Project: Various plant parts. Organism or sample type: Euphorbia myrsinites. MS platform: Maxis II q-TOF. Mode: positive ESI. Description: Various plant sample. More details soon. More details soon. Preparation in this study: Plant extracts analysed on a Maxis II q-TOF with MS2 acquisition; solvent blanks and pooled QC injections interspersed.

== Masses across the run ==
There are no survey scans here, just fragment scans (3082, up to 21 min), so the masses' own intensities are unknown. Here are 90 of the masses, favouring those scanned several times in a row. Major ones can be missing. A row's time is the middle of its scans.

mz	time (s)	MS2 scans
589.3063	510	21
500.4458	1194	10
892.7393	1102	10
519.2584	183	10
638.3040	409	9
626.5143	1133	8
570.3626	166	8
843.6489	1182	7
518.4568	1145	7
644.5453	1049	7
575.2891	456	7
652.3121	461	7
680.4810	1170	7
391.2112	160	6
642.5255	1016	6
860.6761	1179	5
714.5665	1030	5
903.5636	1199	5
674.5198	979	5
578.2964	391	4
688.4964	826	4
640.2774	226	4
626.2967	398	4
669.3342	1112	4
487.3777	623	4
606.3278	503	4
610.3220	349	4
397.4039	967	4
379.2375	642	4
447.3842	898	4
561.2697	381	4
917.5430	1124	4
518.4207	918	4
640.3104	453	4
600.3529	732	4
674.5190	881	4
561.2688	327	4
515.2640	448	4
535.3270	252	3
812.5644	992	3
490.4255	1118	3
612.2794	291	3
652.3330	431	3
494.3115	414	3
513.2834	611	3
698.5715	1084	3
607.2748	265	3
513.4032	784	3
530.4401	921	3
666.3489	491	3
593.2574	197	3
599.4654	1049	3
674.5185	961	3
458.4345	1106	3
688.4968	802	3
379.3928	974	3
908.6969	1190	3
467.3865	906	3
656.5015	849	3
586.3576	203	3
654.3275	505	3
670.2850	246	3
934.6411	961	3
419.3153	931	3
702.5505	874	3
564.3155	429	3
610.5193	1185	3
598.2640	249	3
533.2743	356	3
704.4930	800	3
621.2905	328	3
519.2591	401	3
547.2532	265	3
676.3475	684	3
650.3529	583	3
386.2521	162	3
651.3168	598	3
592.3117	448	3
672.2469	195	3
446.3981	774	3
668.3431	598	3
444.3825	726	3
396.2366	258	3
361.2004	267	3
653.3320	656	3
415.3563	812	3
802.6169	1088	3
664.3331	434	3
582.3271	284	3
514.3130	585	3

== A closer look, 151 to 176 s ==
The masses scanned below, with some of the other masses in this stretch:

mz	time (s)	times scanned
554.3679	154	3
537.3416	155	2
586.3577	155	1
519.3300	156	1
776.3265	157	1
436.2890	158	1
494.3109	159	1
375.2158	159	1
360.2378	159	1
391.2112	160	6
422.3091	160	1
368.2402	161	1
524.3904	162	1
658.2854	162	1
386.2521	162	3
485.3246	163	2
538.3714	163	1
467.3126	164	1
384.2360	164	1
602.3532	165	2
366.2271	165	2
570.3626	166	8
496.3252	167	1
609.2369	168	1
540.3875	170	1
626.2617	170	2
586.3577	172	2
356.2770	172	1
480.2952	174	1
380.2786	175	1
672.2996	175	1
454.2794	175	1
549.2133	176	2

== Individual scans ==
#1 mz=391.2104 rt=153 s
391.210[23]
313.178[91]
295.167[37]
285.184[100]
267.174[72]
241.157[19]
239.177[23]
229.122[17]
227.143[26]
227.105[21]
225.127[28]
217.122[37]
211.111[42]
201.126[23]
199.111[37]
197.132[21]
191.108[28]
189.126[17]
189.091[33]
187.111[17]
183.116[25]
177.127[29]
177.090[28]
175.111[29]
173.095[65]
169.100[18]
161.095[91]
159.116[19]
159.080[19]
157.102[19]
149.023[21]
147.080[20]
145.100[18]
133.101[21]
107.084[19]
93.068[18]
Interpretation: Ion C22H31O6+, likely [M+H]+ of C22H30O6; structure open. (p = 0.86).
Peak assignments:
145.100 = C11H13+
147.080 = C10H11O+
149.023 = C8H5O3+
159.080 = C11H11O+
159.116 = C12H15+
161.095 = C11H13O+
169.100 = C13H13+
173.095 = C12H13O+
175.111 = C12H15O+
177.090 = C11H13O2+
177.127 = C12H17O+
183.116 = C14H15+
187.111 = C13H15O+
189.091 = C12H13O2+
189.126 = C13H17O+
197.132 = C15H17+
199.111 = C14H15O+
201.126 = C14H17O+
211.111 = C15H15O+
217.122 = C14H17O2+
225.127 = C16H17O+
227.105 = C15H15O2+
227.143 = C16H19O+
229.122 = C15H17O2+
239.177 = C18H23+
241.157 = C17H21O+
267.174 = C19H23O+
285.184 = C19H25O2+
295.167 = C20H23O2+
313.178 = C20H25O3+ (loss of C2H6O3)
391.210 = C22H31O6+ (precursor)

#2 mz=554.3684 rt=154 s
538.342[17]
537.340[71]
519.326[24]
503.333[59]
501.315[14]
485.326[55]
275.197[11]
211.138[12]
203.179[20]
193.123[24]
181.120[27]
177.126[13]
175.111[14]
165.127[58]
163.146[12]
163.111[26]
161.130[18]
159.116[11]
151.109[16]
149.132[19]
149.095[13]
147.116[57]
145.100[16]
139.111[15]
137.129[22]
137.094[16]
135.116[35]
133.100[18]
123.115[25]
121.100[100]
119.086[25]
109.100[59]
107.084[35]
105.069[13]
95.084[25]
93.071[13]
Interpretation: Ion C30H52NO8+, likely [M+NH4]+ of C30H48O8; structure open. (p = 0.94).
Peak assignments:
95.084 = C7H11+
105.069 = C8H9+
107.084 = C8H11+
109.100 = C8H13+
119.086 = C9H11+
123.115 = C9H15+
135.116 = C10H15+
139.111 = C9H15O+
145.100 = C11H13+
147.116 = C11H15+
149.095 = C10H13O+
159.116 = C12H15+
163.111 = C11H15O+
165.127 = C11H17O+
175.111 = C12H15O+
177.126 = C12H17O+
181.120 = C11H17O2+
203.179 = C15H23+
537.340 = C30H49O8+ (loss of NH3)

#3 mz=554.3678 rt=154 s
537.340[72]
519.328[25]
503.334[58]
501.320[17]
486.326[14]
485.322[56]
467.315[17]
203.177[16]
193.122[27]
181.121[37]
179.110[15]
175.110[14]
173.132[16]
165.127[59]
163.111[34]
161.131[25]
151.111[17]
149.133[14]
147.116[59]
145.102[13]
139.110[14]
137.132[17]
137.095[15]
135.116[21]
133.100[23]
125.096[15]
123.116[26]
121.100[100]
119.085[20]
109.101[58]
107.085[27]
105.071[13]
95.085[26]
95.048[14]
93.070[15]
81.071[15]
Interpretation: Ion C30H52NO8+, likely [M+NH4]+ of C30H48O8; structure open. (p = 0.95).
Peak assignments:
93.070 = C7H9+
95.048 = C6H7O+
95.085 = C7H11+
107.085 = C8H11+
109.101 = C8H13+
119.085 = C9H11+
123.116 = C9H15+
125.096 = C8H13O+
135.116 = C10H15+
137.095 = C9H13O+
137.132 = C10H17+
147.116 = C11H15+
151.111 = C10H15O+
163.111 = C11H15O+
165.127 = C11H17O+
173.132 = C13H17+
175.110 = C12H15O+
181.121 = C11H17O2+
193.122 = C12H17O2+
501.320 = C30H45O6+ (loss of 2 H2O + NH3)
519.328 = C30H47O7+ (loss of H2O + NH3)
537.340 = C30H49O8+ (loss of NH3)

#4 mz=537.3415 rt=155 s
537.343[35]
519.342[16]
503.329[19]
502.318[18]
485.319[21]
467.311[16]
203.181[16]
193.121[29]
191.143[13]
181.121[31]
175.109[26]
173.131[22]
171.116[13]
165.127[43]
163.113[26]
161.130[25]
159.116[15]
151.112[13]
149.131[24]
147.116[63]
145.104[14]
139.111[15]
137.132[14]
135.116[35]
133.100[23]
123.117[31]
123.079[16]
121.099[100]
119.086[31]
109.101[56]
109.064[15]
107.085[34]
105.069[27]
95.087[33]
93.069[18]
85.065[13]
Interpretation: Ion formula C30H49O8+; adduct and structure open. (p = 1.00).
Peak assignments:
85.065 = C5H9O+
93.069 = C7H9+
105.069 = C8H9+
107.085 = C8H11+
109.064 = C7H9O+
109.101 = C8H13+
119.086 = C9H11+
123.117 = C9H15+
135.116 = C10H15+
137.132 = C10H17+
139.111 = C9H15O+
147.116 = C11H15+
151.112 = C10H15O+
159.116 = C12H15+
165.127 = C11H17O+
171.116 = C13H15+
173.131 = C13H17+
181.121 = C11H17O2+
191.143 = C13H19O+
193.121 = C12H17O2+
537.343 = C30H49O8+ (precursor)

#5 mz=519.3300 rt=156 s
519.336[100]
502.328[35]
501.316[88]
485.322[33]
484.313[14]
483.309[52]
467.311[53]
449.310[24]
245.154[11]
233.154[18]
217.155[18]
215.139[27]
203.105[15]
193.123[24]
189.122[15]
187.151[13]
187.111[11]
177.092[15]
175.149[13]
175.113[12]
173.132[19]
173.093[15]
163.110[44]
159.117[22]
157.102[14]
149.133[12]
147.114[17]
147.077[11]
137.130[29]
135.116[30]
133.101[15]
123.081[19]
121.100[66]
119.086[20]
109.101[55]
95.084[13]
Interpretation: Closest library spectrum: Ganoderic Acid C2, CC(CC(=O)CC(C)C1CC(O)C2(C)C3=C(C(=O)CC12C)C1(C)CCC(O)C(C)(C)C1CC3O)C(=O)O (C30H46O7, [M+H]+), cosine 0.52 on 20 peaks; too weak to name it. Mass differences fit 2 H2O to 483.309. Low-mass fragments fit 173.132 C13H17+, 159.117 C12H15+, 135.116 C10H15+, 123.081 C8H11O+, 119.086 C9H11+, 109.101 C8H13+, 95.084 C7H11+.

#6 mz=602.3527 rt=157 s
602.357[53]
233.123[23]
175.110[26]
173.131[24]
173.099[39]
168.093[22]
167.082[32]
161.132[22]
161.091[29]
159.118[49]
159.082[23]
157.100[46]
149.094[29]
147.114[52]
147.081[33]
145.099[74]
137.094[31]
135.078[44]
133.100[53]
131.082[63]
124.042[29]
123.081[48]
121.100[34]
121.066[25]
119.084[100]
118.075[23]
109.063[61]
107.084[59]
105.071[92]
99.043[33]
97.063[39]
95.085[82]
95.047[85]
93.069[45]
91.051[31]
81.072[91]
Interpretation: Low-mass fragments fit 173.131 C13H17+, 161.091 C6H13N2O3+, 157.100 C12H13+, 123.081 C8H11O+, 95.085 C7H11+, 93.069 C7H9+.

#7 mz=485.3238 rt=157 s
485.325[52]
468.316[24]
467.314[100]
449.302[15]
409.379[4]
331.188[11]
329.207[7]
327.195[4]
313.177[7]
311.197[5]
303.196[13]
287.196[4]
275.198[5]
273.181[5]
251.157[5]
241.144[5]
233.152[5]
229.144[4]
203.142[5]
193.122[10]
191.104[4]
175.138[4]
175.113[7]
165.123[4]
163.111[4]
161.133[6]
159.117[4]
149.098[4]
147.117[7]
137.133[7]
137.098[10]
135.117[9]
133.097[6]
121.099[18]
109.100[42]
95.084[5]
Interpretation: Ion formula C30H45O5+; adduct and structure open. (p = 0.98).
Peak assignments:
95.084 = C7H11+
109.100 = C8H13+
135.117 = C10H15+
147.117 = C11H15+
163.111 = C11H15O+
193.122 = C12H17O2+
203.142 = C14H19O+
229.144 = C12H21O4+
233.152 = C15H21O2+
275.198 = C18H27O2+
311.197 = C21H27O2+
313.177 = C20H25O3+
327.195 = C21H27O3+
331.188 = C20H27O4+
449.302 = C30H41O3+ (loss of 2 H2O)
467.314 = C30H43O4+ (loss of H2O)
485.325 = C30H45O5+ (precursor)

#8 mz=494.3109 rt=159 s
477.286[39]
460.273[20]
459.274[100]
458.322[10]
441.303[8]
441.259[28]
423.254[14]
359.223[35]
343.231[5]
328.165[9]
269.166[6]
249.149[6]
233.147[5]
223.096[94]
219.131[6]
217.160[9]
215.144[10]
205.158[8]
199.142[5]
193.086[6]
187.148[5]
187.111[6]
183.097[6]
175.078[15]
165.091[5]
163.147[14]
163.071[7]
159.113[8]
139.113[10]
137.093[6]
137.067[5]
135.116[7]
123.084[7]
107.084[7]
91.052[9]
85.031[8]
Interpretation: Mass differences fit H2O + NH3 to 459.274. Low-mass fragments fit 165.091 C10H13O2+, 163.147 C12H19+, 135.116 C10H15+.

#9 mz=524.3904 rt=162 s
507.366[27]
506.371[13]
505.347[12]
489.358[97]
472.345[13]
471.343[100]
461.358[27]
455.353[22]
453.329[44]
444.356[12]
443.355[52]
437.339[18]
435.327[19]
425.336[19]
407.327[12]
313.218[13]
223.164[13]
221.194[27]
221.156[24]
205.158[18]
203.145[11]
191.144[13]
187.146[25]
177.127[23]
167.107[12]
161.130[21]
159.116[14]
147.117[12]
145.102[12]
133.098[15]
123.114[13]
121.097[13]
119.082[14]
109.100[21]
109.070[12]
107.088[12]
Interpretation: Low-mass fragments fit 159.116 C12H15+, 109.100 C8H13+.

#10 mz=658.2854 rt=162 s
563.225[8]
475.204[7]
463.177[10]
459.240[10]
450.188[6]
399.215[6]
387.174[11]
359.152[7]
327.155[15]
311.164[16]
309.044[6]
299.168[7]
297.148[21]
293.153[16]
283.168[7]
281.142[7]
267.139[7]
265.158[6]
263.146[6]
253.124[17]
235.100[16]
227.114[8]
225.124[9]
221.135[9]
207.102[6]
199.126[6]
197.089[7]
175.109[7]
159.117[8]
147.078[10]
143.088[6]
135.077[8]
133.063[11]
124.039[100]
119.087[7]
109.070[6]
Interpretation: Best ion formula, uncertain: C35H40N5O8+. (p = 0.75).
Peak assignments:
124.039 = C6H6NO2+
133.063 = C7H7N3+•
159.117 = C12H15+
227.114 = C9H15N4O3+
265.158 = C19H21O+
283.168 = C19H23O2+
293.153 = C20H21O2+
297.148 = C19H21O3+
299.168 = C12H27O8+
311.164 = C20H23O3+
327.155 = C15H23N2O6+
463.177 = C33H23N2O+
475.204 = C24H31N2O8+
563.225 = C33H31N4O5+

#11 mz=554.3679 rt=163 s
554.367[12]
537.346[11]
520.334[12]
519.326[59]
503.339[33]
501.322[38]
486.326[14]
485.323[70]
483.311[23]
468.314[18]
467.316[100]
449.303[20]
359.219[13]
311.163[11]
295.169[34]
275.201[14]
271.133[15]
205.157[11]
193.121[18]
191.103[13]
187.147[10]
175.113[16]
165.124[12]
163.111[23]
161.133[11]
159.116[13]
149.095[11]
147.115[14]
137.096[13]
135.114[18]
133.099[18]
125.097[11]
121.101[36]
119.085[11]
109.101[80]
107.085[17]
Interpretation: Ion C30H52NO8+, likely [M+NH4]+ of C30H48O8; structure open.

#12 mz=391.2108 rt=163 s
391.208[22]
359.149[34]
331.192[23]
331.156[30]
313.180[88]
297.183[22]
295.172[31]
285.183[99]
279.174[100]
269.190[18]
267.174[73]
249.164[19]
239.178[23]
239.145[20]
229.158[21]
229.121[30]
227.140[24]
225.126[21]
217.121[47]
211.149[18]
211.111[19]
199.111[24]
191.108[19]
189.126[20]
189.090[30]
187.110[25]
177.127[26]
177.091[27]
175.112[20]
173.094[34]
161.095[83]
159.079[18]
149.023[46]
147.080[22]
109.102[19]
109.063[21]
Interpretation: Ion C22H31O6+, likely [M+H]+ of C22H30O6; structure open. (p = 0.84).
Peak assignments:
147.080 = C10H11O+
149.023 = C8H5O3+
159.079 = C11H11O+
161.095 = C11H13O+
177.091 = C11H13O2+
177.127 = C12H17O+
187.110 = C13H15O+
189.090 = C12H13O2+
189.126 = C13H17O+
199.111 = C14H15O+
211.111 = C15H15O+
217.121 = C14H17O2+
225.126 = C16H17O+
229.121 = C15H17O2+
229.158 = C16H21O+
239.178 = C18H23+
249.164 = C19H21+
267.174 = C19H23O+
269.190 = C19H25O+
279.174 = C20H23O+
285.183 = C19H25O2+
297.183 = C20H25O2+ (loss of C2H6O4)
313.180 = C20H25O3+ (loss of C2H6O3)
391.208 = C22H31O6+ (precursor)

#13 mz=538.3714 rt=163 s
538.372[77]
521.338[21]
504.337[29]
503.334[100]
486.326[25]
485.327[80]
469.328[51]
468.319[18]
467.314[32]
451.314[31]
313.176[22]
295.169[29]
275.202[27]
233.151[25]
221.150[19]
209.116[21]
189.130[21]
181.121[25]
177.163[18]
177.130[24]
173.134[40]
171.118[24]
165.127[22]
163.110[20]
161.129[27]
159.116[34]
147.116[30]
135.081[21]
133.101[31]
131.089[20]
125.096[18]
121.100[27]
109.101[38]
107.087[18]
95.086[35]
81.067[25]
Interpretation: Best ion formula, uncertain: C30H52NO7+. (p = 0.54).
Peak assignments:
95.086 = C7H11+
109.101 = C8H13+
125.096 = C8H13O+
135.081 = C9H11O+
147.116 = C11H15+
159.116 = C12H15+
165.127 = C11H17O+
177.163 = C13H21+
181.121 = C11H17O2+
209.116 = C12H17O3+
233.151 = C15H21O2+
295.169 = C20H23O2+
467.314 = C30H43O4+
468.319 = C30H44O4+•
485.327 = C30H45O5+ (loss of 2 H2O + NH3)
503.334 = C30H47O6+ (loss of H2O + NH3)
538.372 = C30H52NO7+ (precursor)

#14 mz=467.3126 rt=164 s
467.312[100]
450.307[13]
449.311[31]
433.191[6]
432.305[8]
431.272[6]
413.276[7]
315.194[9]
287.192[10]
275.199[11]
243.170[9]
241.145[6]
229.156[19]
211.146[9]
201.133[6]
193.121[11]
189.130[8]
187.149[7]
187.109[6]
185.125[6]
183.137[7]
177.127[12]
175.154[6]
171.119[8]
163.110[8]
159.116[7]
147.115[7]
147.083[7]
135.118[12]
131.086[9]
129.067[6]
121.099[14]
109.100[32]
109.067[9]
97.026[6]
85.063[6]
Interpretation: Best ion formula, uncertain: C30H43O4+. Possibly formed in the source.

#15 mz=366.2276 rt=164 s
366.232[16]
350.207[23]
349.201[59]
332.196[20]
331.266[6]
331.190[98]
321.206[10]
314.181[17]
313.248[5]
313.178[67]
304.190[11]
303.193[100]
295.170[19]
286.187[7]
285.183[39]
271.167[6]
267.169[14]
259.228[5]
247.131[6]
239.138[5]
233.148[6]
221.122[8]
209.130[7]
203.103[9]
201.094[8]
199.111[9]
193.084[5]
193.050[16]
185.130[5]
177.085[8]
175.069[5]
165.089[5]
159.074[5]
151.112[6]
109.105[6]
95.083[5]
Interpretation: Ion C20H32NO5+, likely [M+NH4]+ of C20H28O5; structure open. (p = 0.95).
Peak assignments:
193.050 = C10H9O4+
199.111 = C14H15O+
247.131 = C15H19O3+
271.167 = C18H23O2+
285.183 = C19H25O2+
303.193 = C19H27O3+ (loss of CH5NO2)
304.190 = C18H26NO3+ (loss of C2H6O2)
313.178 = C20H25O3+ (loss of 2 H2O + NH3)
321.206 = C19H29O4+ (loss of CH3NO)
331.190 = C20H27O4+ (loss of H2O + NH3)
349.201 = C20H29O5+ (loss of NH3)
350.207 = C20H30O5+•

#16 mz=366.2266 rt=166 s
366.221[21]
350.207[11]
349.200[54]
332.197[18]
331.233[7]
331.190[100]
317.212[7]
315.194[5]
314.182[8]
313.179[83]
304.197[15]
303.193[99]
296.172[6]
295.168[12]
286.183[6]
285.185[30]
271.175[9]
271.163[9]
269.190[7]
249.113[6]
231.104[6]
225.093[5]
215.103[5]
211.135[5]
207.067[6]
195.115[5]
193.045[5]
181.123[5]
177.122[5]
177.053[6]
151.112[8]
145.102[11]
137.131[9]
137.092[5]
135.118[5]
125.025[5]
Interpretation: Ion C20H32NO5+, likely [M+NH4]+ of C20H28O5; structure open. (p = 0.97).
Peak assignments:
137.131 = C10H17+
177.053 = C10H9O3+
195.115 = C15H15+
269.190 = C19H25O+
285.185 = C19H25O2+
295.168 = C20H23O2+
303.193 = C19H27O3+ (loss of CH5NO2)
313.179 = C20H25O3+ (loss of 2 H2O + NH3)
331.190 = C20H27O4+ (loss of H2O + NH3)
332.197 = C20H28O4+•
349.200 = C20H29O5+ (loss of NH3)
350.207 = C20H30O5+•
366.221 = C20H32NO5+ (precursor)

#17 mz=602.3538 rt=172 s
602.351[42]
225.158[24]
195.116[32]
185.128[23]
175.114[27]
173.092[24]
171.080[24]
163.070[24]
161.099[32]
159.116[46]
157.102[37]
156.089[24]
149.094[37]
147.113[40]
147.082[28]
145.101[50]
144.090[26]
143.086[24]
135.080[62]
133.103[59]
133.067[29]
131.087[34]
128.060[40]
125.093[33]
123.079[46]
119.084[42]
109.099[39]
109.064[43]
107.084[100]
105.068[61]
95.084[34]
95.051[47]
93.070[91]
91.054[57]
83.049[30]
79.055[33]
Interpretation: Low-mass fragments fit 159.116 C12H15+, 145.101 C11H13+, 119.084 C9H11+, 93.070 C7H9+, 91.054 C7H7+, 83.049 C5H7O+.

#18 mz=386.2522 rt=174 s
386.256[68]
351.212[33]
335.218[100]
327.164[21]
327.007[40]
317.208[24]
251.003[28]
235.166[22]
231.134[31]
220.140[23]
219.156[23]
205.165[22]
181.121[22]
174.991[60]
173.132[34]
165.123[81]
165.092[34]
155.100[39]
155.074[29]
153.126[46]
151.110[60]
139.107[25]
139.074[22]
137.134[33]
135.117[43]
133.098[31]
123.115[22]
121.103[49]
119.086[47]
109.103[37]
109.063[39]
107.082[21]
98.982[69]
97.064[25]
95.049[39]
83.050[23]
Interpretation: Low-mass fragments fit 173.132 C13H17+, 135.117 C10H15+, 123.115 C9H15+.

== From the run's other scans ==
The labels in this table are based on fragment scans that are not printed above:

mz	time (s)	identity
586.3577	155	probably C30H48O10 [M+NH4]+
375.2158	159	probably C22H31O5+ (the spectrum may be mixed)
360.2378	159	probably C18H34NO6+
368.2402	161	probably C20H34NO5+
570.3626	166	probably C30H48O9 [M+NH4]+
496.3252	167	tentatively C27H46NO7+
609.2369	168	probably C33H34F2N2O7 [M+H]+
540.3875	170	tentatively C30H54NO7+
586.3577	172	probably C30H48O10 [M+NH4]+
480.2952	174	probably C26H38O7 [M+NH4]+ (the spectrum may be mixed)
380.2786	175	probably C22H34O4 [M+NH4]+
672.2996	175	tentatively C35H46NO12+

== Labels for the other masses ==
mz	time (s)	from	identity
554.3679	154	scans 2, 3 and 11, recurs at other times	probably C30H48O8 [M+NH4]+ (perhaps background, or a peak's tail)
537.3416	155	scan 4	C30H49O8+
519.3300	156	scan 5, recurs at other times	not assigned (perhaps background, or a peak's tail)
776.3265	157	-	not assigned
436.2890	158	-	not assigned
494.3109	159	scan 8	not assigned
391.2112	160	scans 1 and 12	probably C22H30O6 [M+H]+
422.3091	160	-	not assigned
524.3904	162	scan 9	not assigned
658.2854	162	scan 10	tentatively C35H40N5O8+
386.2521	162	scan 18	not assigned
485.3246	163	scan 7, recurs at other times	C30H45O5+ (perhaps background, or a peak's tail)
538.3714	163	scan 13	tentatively C30H52NO7+
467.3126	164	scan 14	tentatively C30H43O4+
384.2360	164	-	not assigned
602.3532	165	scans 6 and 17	not assigned
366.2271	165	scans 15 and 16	probably C20H28O5 [M+NH4]+
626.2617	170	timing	probably [M+NH4]+ of the molecule that gives 609.2369 (C33H34F2N2O7)
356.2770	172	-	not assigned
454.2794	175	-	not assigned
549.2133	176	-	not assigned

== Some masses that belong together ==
- At 168 s, 2 masses probably come from one molecule, C33H34F2N2O7: 609.2369 [M+H]+ and 626.2617 [M+NH4]+.